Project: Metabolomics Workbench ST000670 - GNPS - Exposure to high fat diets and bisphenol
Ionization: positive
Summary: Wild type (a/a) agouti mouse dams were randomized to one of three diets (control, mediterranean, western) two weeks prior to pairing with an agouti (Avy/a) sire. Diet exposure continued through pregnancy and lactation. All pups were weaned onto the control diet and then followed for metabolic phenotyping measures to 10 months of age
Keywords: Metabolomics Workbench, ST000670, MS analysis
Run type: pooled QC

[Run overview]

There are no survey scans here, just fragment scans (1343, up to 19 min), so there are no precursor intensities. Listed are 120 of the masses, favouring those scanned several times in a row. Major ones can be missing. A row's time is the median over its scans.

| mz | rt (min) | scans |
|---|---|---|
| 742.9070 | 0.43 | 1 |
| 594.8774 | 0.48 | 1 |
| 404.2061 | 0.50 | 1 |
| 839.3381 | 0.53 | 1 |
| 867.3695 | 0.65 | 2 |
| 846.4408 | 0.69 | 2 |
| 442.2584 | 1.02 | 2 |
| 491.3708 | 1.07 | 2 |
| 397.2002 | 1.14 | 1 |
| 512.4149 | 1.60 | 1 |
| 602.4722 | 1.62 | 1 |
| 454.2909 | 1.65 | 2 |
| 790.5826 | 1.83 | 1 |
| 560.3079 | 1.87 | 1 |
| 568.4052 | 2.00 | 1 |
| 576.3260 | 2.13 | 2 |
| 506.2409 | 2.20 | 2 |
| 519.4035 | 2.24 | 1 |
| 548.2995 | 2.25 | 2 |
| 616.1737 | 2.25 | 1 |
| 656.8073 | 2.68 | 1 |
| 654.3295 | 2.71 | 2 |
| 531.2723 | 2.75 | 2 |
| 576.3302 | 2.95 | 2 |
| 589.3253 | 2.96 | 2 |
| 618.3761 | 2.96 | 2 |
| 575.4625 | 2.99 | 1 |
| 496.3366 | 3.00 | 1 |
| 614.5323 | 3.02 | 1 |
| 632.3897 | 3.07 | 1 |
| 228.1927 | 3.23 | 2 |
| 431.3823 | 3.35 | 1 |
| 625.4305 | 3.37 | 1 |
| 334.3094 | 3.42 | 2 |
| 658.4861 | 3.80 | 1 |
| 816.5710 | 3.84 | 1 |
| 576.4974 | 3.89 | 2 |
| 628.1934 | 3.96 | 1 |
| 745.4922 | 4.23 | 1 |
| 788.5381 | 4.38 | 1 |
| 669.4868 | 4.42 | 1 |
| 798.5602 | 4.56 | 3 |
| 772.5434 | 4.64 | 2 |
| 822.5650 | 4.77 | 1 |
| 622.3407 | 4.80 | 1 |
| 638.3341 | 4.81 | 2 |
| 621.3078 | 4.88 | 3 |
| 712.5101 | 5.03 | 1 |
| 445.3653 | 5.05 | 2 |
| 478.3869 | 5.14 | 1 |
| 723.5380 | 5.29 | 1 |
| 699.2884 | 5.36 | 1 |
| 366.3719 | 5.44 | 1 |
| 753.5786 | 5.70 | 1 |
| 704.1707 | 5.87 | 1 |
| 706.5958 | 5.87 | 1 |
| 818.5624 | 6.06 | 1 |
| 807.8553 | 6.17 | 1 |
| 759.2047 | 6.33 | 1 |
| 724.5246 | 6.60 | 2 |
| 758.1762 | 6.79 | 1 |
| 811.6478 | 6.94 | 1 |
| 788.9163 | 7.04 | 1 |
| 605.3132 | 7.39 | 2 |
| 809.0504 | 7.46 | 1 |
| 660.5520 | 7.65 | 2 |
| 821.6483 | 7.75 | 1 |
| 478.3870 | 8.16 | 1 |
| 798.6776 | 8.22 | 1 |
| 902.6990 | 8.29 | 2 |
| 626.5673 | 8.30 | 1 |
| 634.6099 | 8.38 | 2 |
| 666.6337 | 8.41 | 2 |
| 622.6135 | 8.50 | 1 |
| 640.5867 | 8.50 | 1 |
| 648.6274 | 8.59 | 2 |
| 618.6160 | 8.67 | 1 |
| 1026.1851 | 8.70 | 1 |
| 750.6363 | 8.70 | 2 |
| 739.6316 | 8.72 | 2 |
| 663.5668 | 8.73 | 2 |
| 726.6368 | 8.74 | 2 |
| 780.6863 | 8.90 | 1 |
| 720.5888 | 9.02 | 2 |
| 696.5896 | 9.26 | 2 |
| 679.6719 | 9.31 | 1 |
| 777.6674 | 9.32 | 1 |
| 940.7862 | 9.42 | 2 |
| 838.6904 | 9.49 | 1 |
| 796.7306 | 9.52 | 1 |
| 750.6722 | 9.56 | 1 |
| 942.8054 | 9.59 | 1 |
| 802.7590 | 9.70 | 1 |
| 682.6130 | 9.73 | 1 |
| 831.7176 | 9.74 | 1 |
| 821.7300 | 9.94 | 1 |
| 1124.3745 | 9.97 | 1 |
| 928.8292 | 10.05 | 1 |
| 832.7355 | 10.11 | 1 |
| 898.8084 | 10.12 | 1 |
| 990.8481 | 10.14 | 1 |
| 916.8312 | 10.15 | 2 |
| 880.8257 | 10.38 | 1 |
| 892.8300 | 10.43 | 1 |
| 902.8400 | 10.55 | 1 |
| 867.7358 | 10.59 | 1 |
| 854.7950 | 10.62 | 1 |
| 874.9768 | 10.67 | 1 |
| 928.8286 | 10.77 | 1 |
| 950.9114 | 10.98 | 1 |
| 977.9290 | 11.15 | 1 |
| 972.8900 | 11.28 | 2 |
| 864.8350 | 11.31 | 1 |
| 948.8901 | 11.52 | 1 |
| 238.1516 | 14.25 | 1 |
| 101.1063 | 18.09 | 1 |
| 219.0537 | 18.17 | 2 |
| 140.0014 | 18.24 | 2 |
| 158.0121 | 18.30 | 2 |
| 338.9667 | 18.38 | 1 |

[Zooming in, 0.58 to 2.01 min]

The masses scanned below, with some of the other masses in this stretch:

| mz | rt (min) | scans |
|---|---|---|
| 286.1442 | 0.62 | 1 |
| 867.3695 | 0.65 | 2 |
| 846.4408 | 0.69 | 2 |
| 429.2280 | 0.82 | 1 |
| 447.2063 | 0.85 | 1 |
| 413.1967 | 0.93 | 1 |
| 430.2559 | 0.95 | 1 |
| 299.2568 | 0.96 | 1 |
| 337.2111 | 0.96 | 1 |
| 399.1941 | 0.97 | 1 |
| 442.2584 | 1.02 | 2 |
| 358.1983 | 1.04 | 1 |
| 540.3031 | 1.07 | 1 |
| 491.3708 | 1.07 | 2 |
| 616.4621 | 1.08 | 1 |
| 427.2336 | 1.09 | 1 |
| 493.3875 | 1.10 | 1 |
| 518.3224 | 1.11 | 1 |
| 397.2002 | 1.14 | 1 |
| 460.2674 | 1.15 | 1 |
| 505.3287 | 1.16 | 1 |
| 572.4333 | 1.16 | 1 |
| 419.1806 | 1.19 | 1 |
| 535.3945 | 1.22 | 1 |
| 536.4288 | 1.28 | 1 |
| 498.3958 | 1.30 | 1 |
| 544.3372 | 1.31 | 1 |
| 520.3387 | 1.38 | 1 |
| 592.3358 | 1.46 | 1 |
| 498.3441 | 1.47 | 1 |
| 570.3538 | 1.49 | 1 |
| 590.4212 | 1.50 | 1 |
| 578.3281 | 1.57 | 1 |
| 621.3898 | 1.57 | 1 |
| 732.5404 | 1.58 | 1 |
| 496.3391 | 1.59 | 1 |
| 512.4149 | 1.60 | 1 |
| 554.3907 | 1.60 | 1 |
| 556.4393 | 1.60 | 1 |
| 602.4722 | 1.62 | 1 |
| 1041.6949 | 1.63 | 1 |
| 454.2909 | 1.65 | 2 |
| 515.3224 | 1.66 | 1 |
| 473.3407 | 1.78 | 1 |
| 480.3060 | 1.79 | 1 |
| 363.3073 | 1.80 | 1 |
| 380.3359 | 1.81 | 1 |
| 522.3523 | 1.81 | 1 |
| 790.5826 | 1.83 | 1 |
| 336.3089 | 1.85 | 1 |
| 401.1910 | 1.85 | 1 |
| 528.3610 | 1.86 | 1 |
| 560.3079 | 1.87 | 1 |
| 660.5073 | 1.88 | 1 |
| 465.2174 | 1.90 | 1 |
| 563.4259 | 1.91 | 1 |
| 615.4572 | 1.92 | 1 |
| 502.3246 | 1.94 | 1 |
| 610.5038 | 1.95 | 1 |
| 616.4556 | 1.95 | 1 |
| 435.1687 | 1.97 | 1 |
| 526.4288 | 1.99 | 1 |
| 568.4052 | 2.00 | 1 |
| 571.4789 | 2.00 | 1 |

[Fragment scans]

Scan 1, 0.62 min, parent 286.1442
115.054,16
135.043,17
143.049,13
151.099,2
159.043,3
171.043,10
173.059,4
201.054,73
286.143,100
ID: Level 2: Piperine | C17H19NO3 | [M+H]+ | O=C(C=CC=Cc1ccc2c(c1)OCO2)N1CCCCC1 Stereochemistry is not determined.
Fragment ions:
m/z 115.054 C9H7+ (loss of C8H13NO3)
m/z 135.043 C8H7O2+ (loss of C9H13NO)
m/z 143.049 C10H7O+ (loss of C7H13NO2)
m/z 173.059 C11H9O2+ (piece *C=CC=Cc1ccc2c(c1)OCO2)
m/z 201.054 C12H9O3+ (piece *C(=O)C=CC=Cc1ccc2c(c1)OCO2)
m/z 286.143 C17H20NO3+ precursor

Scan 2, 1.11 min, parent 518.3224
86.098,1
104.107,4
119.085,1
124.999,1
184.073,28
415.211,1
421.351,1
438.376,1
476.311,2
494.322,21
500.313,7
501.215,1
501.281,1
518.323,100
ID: Lipid: LPC 18:3 (C26H48NO7P, [M+H]+).
Fragment ions:
m/z 104.107 C5H14NO+
m/z 124.999 C2H6O4P+
m/z 184.073 C5H15NO4P+
m/z 476.311 C24H47NO6P+ (loss of C2H2O)
m/z 500.313 C26H47NO6P+ (loss of H2O)
m/z 518.323 C26H49NO7P+ precursor

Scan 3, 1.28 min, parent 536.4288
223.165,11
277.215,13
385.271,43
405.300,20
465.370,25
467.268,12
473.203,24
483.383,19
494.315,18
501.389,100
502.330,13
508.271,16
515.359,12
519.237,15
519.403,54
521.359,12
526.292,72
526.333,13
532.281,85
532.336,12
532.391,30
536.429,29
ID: Ion formula probably C32H58NO5+. Some main peaks are unassigned, so the spectrum may be mixed.

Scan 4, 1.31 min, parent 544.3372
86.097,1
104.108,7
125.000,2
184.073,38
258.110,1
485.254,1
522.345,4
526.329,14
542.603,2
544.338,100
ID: Fragments are those of a lysophosphatidylcholine. Mass fits LPC 20:4, C28H50NO7P, as [M+H]+. The chain is known only by its carbons and double bonds.
Fragment ions:
m/z 104.108 C5H14NO+
m/z 125.000 C2H6O4P+
m/z 184.073 C5H15NO4P+
m/z 526.329 C28H49NO6P+ (loss of H2O)
m/z 544.338 C28H51NO7P+ precursor

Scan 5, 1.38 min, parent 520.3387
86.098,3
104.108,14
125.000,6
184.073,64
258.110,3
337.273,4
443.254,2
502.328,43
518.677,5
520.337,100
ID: lysophosphatidylcholine; LPC 18:2; C26H50NO7P; [M+H]+.
Fragment ions:
m/z 104.108 C5H14NO+
m/z 125.000 C2H6O4P+
m/z 184.073 C5H15NO4P+
m/z 258.110 C8H21NO6P+
m/z 337.273 C21H37O3+ (loss of C5H14NO4P)
m/z 502.328 C26H49NO6P+ (loss of H2O)
m/z 520.337 C26H51NO7P+ precursor

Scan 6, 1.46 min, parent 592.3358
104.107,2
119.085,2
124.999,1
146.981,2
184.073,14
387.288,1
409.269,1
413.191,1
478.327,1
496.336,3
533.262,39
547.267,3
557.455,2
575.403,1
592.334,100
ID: Tentatively the lipid LPC 22:5 (C30H52NO7P, [M+Na]+). (p = 0.63).
Fragment ions:
m/z 104.107 C5H14NO+
m/z 119.085 C9H11+
m/z 146.981 C2H5NaO4P+
m/z 533.262 C27H43NaO7P+ (loss of C3H9N)
m/z 592.334 C30H52NNaO7P+ precursor

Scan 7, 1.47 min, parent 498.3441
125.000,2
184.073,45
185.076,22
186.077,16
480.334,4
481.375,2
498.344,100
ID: Ion formula probably C24H51NO7P+. The selected precursor is its M+2 isotope peak. (p = 0.66)

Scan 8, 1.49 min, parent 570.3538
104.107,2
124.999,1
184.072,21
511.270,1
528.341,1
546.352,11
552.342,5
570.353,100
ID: Elutes with scan 6, and the two masses fit one molecule, C30H52NO7P, as [M+Na]+ there and [M+H]+ here. Lipid: LPC 22:5 (C30H52NO7P, [M+H]+).
Fragment ions:
m/z 104.107 C5H14NO+
m/z 124.999 C2H6O4P+
m/z 184.072 C5H15NO4P+
m/z 528.341 C28H51NO6P+ (loss of C2H2O)
m/z 552.342 C30H51NO6P+ (loss of H2O)
m/z 570.353 C30H53NO7P+ precursor

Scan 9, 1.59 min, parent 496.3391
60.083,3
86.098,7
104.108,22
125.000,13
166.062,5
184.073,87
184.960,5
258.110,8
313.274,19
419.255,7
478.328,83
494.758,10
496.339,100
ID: Fragments are those of a lysophosphatidylcholine. Mass fits LPC 16:0, C24H50NO7P, as [M+H]+.
Fragment ions:
m/z 125.000 C2H6O4P+
m/z 166.062 C5H13NO3P+
m/z 184.073 C5H15NO4P+
m/z 258.110 C8H21NO6P+
m/z 313.274 C19H37O3+ (loss of C5H14NO4P)
m/z 419.255 C21H40O6P+
m/z 478.328 C24H49NO6P+ (loss of H2O)
m/z 496.339 C24H51NO7P+ precursor

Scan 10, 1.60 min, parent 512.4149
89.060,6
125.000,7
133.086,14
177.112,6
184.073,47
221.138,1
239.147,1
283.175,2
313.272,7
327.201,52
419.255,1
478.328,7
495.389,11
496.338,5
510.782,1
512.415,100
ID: Mass differences fit NH3 to 495.389. Fragments with one fitting formula: 89.060 C4H9O2+. No confident formula. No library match.

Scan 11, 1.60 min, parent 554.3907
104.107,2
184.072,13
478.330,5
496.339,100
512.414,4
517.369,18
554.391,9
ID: Ion formula probably C26H57N3O7P+. A better scan would help confirm this. (p = 0.71).
Fragment ions:
m/z 478.330 C24H49NO6P+ (loss of C2H8N2O)
m/z 496.339 C24H51NO7P+ (loss of C2H6N2)
m/z 554.391 C26H57N3O7P+ precursor

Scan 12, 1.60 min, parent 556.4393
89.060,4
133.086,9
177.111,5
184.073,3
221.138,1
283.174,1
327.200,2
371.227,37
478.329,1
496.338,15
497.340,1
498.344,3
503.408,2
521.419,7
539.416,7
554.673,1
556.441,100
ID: [M+NH4]+ of C28H58O9; a weak lead is Octaethylene glycol monododecyl ether, CCCCCCCCCCCCOCCOCCOCCOCCOCCOCCOCCOCCO or something close to it. (p = 0.57).
Fragment ions:
m/z 89.060 C4H9O2+
m/z 133.086 C6H13O3+
m/z 177.111 C8H17O4+
m/z 327.200 C14H31O8+
m/z 371.227 C16H35O9+ (loss of C12H27N)
m/z 539.416 C28H59O9+ (loss of NH3)
m/z 556.441 C28H62NO9+ precursor

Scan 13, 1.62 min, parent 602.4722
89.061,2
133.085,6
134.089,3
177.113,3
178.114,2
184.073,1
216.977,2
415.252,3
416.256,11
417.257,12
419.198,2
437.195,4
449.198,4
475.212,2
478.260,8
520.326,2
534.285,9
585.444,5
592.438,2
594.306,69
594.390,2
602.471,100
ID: Ion formula probably C30H66NO10+. The selected precursor is its M+2 isotope peak.

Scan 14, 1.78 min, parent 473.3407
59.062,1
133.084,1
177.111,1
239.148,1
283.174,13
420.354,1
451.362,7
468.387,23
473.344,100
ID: Ion formula probably C24H50NaO7+.

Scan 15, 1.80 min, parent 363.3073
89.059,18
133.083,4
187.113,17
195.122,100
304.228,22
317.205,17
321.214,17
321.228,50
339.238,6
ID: Composition C20H43O5+; not identified further. A better scan would help confirm this.

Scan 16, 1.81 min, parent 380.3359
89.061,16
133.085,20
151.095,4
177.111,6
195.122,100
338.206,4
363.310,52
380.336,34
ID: [M+NH4]+ of C20H42O5; probably 3,6,9,12-Tetraoxatetracosan-1-ol, CCCCCCCCCCCCOCCOCCOCCOCCO or a near isomer. (p = 0.79).
Fragment ions:
m/z 195.122 C8H19O5+ (loss of C12H27N)
m/z 363.310 C20H43O5+ (loss of NH3)
m/z 380.336 C20H46NO5+ precursor

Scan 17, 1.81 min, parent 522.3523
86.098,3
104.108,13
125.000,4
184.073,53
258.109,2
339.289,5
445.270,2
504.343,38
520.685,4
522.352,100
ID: [M+H]+ of LPC 18:1, C26H52NO7P (rule-based lipid annotation).
Fragment ions:
m/z 104.108 C5H14NO+
m/z 125.000 C2H6O4P+
m/z 184.073 C5H15NO4P+
m/z 258.109 C8H21NO6P+
m/z 339.289 C21H39O3+ (loss of C5H14NO4P)
m/z 504.343 C26H51NO6P+ (loss of H2O)
m/z 522.352 C26H53NO7P+ precursor

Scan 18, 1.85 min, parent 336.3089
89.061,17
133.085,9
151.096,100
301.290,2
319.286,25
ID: [M+NH4]+ of C18H38O4; probably Triethylene Glycol Monododecyl Ether, CCCCCCCCCCCCOCCOCCOCCO or a near isomer. (p = 0.80).
Fragment ions:
m/z 151.096 C6H15O4+ (loss of C12H27N)

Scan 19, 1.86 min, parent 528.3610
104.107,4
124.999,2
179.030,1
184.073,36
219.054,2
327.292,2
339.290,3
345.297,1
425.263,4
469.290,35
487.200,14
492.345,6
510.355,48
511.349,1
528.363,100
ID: Mass differences fit C3H9N to 469.290. Fragments with one fitting formula: 104.107 C5H14NO+. No confident formula. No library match.

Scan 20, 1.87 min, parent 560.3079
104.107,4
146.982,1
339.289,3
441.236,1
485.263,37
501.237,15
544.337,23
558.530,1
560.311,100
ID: Comes out with scan 17, and the two masses fit one molecule, C26H52NO7P, as [M+H]+ there and [M+K]+ here. The ion is then C26H52KNO7P+.

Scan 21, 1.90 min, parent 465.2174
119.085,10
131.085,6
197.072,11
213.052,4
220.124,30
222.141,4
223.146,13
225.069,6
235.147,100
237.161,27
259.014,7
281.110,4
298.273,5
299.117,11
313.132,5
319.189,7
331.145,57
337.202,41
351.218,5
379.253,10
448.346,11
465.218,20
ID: Fragments with one fitting formula: 131.085 C10H11+, 119.085 C9H11+. No confident formula. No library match.

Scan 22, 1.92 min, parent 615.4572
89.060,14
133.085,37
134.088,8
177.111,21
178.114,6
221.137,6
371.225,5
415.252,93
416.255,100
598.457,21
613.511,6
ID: Ion C36H64NaO6+, likely [M+Na]+ of C36H64O6; structure open. Another ion of the same compound would help confirm this. (p = 0.87).
Fragment ions:
m/z 416.255 C23H37NaO5+•
m/z 598.457 C36H63NaO5+•

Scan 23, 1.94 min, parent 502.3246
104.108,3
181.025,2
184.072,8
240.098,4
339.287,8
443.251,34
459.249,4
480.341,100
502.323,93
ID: Ion formula probably C24H50NNaO6P+. A better scan would help confirm this.

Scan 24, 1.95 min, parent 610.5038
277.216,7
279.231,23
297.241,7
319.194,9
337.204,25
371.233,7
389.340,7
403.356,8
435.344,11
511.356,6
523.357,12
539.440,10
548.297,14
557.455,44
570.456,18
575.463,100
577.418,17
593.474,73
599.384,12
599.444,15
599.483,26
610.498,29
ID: Elutes with scan 22, and together they fit one molecule, C36H64O6, as [M+Na]+ there and [M+NH4]+ here. That would make the ion C36H68NO6+.

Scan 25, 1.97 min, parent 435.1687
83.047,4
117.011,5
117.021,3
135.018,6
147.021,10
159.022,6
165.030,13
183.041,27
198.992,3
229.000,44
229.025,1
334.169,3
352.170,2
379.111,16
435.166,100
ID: Ion formula probably C24H29NaO4P+. Possibly formed in the source.

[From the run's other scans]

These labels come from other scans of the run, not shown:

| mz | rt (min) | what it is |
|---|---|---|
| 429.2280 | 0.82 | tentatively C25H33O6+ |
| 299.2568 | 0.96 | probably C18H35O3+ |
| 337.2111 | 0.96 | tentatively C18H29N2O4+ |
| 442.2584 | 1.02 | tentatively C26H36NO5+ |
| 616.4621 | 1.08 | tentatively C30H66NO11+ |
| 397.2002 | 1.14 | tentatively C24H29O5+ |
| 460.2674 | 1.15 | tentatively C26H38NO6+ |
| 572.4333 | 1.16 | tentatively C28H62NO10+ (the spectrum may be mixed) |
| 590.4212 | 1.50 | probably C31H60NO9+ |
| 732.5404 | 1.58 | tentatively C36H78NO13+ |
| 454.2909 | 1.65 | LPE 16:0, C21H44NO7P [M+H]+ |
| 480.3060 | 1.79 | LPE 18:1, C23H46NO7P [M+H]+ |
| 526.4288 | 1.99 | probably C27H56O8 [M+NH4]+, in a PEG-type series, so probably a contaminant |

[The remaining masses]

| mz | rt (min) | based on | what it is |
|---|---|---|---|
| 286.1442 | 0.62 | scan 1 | putatively Piperine, C17H19NO3 [M+H]+ |
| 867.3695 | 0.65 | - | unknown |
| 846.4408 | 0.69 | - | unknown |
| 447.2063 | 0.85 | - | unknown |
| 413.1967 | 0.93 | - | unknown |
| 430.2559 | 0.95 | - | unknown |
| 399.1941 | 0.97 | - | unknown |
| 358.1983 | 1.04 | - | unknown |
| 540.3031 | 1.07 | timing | probably [M+Na]+ of the molecule that gives 518.3224 (LPC 18:3) |
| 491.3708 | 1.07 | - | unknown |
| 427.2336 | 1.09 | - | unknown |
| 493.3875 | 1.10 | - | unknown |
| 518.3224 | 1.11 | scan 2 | LPC 18:3, C26H48NO7P [M+H]+ |
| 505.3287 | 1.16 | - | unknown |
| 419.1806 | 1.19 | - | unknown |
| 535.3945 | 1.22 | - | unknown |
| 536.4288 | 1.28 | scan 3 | tentatively C32H58NO5+ (the spectrum may be mixed) |
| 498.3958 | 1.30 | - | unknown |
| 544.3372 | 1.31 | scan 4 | LPC 20:4, C28H50NO7P [M+H]+ |
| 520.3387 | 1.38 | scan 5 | LPC 18:2, C26H50NO7P [M+H]+ |
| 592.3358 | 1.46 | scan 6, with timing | probably [M+Na]+ of the molecule that gives 570.3538 (LPC 22:5) |
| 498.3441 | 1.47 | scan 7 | perhaps an isotope peak of C24H51NO7P+ |
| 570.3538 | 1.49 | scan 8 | LPC 22:5, C30H52NO7P [M+H]+ |
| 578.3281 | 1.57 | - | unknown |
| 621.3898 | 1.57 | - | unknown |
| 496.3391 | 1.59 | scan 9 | LPC 16:0, C24H50NO7P [M+H]+ |
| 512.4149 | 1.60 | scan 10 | unknown |
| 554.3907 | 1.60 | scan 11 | tentatively C26H57N3O7P+ |
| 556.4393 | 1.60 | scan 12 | tentatively Octaethylene glycol monododecyl ether or an isomer, C28H58O9 [M+NH4]+, usually a lab contaminant |
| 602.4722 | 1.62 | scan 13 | perhaps an isotope peak of C30H66NO10+ |
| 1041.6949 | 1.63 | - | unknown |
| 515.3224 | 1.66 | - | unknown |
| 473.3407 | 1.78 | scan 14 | tentatively C24H50NaO7+ |
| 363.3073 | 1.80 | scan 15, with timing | probably [M+H]+ of the molecule that gives 380.3359 (likely 3,6,9,12-Tetraoxatetracosan-1-ol or an isomer), usually a lab contaminant |
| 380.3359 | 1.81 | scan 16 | likely 3,6,9,12-Tetraoxatetracosan-1-ol or an isomer, C20H42O5 [M+NH4]+, usually a lab contaminant |
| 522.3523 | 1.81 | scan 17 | LPC 18:1, C26H52NO7P [M+H]+ |
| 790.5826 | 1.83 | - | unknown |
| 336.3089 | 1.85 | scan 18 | likely Triethylene Glycol Monododecyl Ether or an isomer, C18H38O4 [M+NH4]+, usually a lab contaminant |
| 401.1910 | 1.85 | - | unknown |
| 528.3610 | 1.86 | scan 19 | unknown |
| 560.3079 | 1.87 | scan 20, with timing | probably [M+K]+ of the molecule that gives 522.3523 (LPC 18:1) |
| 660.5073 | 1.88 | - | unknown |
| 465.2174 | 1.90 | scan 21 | unknown |
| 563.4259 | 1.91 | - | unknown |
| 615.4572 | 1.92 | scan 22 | probably C36H64O6 [M+Na]+ |
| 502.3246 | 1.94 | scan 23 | tentatively C24H50NNaO6P+ |
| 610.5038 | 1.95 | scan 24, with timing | probably [M+NH4]+ of the molecule that gives 615.4572 (C36H64O6) |
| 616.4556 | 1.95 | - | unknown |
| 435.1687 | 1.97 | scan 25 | tentatively C24H29NaO4P+ |
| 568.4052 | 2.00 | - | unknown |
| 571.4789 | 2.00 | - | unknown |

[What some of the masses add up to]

- At 1.11 min, 2 masses probably come from one molecule, LPC 18:3 (C26H48NO7P): 518.3224 [M+H]+ and 540.3031 [M+Na]+.
- At 1.49 min, 2 masses probably come from one molecule, LPC 22:5 (C30H52NO7P): 570.3538 [M+H]+ and 592.3358 [M+Na]+.
- At 1.81 min, 2 masses probably come from one molecule, likely 3,6,9,12-Tetraoxatetracosan-1-ol or an isomer (C20H42O5), usually a lab contaminant: 380.3359 [M+NH4]+ and 363.3073 [M+H]+.
- At 1.81 min, 2 masses probably come from one molecule, LPC 18:1 (C26H52NO7P): 522.3523 [M+H]+ and 560.3079 [M+K]+.
- At 1.92 min, 2 masses probably come from one molecule, C36H64O6: 615.4572 [M+Na]+ and 610.5038 [M+NH4]+.